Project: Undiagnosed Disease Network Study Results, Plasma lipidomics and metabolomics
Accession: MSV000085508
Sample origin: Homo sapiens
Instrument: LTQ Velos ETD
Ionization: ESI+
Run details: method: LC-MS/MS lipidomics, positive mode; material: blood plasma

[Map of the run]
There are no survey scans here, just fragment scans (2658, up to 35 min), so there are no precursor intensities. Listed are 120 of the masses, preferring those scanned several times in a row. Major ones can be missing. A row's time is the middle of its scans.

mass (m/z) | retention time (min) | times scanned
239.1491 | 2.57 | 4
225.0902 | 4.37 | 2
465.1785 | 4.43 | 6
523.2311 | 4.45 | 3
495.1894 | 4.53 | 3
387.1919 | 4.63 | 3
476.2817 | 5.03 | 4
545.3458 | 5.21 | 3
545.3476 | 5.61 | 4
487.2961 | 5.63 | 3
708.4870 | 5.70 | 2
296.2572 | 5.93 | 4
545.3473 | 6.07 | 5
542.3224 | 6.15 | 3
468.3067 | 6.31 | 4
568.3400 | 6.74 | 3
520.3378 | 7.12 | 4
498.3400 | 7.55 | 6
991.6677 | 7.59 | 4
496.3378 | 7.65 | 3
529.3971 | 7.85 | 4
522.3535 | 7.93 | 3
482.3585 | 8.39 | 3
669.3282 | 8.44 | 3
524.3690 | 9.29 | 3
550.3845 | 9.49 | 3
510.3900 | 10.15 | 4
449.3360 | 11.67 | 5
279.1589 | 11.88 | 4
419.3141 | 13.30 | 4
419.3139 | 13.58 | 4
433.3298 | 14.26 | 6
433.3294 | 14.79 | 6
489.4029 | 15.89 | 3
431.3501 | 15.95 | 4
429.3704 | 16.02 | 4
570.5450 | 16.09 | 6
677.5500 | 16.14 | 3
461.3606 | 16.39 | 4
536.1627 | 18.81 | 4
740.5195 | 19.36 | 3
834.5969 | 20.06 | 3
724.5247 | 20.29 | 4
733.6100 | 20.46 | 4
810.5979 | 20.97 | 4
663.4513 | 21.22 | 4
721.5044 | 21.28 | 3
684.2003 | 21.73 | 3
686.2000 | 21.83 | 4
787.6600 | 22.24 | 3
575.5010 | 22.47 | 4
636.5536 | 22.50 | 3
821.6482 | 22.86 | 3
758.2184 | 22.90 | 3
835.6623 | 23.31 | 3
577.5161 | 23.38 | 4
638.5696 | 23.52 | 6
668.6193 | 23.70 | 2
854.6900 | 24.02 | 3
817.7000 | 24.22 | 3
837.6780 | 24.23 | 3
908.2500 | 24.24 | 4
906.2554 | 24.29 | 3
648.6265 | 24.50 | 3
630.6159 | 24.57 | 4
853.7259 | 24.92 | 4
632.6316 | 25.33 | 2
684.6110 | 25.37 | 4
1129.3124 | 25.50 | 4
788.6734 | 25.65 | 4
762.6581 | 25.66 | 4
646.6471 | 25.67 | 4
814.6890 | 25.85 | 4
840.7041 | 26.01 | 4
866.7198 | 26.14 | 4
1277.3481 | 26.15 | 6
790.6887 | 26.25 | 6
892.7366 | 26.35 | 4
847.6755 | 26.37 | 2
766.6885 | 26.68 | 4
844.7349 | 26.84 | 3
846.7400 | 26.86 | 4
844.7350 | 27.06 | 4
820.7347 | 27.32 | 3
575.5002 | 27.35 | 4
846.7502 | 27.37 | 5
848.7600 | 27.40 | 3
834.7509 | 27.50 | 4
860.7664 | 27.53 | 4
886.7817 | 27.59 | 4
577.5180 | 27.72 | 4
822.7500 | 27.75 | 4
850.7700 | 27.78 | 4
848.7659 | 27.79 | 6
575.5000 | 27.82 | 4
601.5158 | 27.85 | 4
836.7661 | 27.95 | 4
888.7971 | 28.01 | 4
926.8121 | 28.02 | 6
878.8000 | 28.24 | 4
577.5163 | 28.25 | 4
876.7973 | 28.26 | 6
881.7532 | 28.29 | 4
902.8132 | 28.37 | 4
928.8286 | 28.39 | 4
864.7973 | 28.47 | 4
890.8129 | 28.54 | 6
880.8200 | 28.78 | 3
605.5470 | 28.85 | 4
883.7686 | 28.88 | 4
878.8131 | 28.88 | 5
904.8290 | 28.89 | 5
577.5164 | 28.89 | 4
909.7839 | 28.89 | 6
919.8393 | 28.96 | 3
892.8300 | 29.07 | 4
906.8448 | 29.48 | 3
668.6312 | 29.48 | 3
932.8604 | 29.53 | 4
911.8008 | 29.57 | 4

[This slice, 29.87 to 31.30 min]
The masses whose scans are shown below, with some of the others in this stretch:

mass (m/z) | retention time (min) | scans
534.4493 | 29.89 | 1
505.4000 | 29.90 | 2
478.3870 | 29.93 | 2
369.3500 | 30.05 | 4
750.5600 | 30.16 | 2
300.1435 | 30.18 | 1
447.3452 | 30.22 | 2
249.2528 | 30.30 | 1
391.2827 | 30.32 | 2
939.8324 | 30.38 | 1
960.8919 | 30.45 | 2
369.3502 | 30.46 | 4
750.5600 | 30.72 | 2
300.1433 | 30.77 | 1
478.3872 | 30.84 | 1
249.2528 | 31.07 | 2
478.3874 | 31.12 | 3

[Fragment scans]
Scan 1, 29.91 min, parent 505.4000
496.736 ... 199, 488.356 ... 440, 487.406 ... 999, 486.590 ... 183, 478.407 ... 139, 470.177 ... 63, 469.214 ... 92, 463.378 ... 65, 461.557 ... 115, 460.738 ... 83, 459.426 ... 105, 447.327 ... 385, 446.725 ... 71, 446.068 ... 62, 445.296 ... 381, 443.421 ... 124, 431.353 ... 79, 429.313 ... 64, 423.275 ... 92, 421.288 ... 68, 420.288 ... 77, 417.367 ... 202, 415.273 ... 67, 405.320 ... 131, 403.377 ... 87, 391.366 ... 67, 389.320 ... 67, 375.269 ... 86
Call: Ion formula probably C30H53N2O4+. A better scan would help confirm this.

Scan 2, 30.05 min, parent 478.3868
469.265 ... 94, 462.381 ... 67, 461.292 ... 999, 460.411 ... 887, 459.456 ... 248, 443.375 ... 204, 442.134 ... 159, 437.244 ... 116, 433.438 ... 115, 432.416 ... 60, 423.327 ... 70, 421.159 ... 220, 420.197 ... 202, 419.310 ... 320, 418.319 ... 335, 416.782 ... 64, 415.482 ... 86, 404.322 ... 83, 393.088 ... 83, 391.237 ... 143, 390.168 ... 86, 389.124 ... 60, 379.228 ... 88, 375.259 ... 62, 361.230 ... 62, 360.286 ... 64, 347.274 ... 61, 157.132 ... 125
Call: Ion formula probably C29H52NO4+. A better scan would help confirm this.

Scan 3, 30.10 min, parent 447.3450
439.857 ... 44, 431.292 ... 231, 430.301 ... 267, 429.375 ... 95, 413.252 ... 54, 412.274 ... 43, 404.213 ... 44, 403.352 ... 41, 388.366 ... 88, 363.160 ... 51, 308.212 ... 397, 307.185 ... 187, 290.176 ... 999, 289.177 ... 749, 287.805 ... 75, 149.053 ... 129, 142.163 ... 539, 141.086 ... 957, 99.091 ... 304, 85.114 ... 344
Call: Ion formula probably C28H47O4+. Much of the strong signal is not assigned to this ion.

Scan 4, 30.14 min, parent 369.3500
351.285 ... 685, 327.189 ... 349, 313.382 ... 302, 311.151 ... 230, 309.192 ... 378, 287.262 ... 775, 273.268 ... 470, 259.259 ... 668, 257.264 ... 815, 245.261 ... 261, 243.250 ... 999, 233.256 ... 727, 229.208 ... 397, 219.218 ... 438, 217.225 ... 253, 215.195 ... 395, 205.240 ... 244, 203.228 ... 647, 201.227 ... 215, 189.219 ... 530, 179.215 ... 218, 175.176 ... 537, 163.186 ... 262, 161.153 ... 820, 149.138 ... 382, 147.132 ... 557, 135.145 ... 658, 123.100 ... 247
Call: Ion formula probably C27H45+. A better scan would help confirm this. Much of the strong signal is not assigned to this ion.

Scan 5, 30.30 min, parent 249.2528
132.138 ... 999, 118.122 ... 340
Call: Fragments with one fitting formula: 132.138 C7H18NO+, 118.122 C6H16NO+.

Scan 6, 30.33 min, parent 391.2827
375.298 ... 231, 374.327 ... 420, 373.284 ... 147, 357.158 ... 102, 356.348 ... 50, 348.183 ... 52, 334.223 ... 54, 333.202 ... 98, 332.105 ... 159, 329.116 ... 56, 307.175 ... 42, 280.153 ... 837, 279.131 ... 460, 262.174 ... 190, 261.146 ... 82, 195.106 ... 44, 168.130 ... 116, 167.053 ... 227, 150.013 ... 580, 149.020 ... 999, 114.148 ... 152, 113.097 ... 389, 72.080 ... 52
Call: Ion formula probably C24H39O4+. Much of the strong signal is not assigned to this ion.

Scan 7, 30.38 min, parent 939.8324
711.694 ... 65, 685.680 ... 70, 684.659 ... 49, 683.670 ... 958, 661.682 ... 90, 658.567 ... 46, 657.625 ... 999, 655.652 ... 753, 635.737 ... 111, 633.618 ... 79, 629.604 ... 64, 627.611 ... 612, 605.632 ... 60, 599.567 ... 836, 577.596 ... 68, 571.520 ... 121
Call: The ion is C59H112NaO6+. A better scan would help confirm this.

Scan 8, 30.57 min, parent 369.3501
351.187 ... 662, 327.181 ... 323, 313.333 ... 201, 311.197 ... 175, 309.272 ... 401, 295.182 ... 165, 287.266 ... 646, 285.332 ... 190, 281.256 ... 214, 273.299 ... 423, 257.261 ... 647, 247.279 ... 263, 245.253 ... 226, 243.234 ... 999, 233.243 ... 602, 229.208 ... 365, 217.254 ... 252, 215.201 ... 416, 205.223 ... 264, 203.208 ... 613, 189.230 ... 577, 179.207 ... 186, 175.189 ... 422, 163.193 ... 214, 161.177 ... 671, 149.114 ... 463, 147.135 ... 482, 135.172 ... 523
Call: The ion is C27H45+. A better scan would help confirm this. Much of the strong signal is not assigned to this ion.

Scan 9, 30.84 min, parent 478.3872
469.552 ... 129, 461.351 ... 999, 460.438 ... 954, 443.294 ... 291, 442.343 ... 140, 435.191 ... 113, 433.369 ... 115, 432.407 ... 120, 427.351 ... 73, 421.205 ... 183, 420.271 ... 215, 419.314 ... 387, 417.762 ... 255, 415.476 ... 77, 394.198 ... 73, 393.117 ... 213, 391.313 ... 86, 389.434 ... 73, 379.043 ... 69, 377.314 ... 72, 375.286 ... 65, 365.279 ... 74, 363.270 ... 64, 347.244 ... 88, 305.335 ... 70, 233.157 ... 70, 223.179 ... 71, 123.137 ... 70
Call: Ion formula probably C29H52NO4+.

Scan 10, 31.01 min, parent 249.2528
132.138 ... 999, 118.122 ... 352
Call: Fragments with one fitting formula: 132.138 C7H18NO+, 118.122 C6H16NO+.

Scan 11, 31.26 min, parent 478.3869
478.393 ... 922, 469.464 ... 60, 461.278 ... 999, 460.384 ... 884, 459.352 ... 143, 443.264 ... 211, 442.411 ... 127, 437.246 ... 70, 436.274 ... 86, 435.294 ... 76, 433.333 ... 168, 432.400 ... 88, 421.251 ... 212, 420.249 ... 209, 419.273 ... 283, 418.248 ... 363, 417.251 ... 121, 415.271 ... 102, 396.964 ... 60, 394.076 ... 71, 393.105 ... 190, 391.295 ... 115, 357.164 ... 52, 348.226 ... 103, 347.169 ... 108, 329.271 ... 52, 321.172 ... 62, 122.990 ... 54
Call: Ion formula probably C29H52NO4+. A better scan would help confirm this.

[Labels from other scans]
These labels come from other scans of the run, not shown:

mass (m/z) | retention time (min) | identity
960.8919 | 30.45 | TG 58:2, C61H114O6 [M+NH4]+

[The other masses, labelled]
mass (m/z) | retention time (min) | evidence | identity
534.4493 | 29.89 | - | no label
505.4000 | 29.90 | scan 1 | tentatively C30H53N2O4+
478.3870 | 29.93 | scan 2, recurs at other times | tentatively C29H52NO4+ (perhaps background, or a peak's tail)
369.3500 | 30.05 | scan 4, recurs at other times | tentatively C27H45+ (the spectrum may be mixed) (perhaps background, or a peak's tail)
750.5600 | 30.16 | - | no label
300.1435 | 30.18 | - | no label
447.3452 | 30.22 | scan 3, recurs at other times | tentatively C28H47O4+ (the spectrum may be mixed) (perhaps background, or a peak's tail)
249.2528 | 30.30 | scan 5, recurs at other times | no label (perhaps background, or a peak's tail)
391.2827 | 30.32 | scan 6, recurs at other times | tentatively C24H39O4+ (the spectrum may be mixed) (perhaps background, or a peak's tail)
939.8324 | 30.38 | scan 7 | probably C59H112NaO6+
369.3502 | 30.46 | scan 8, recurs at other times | probably C27H45+ (the spectrum may be mixed) (perhaps background, or a peak's tail)
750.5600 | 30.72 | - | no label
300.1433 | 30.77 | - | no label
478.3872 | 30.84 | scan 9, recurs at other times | tentatively C29H52NO4+ (perhaps background, or a peak's tail)
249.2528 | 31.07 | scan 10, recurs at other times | no label (perhaps background, or a peak's tail)
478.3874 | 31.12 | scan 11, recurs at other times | tentatively C29H52NO4+ (perhaps background, or a peak's tail)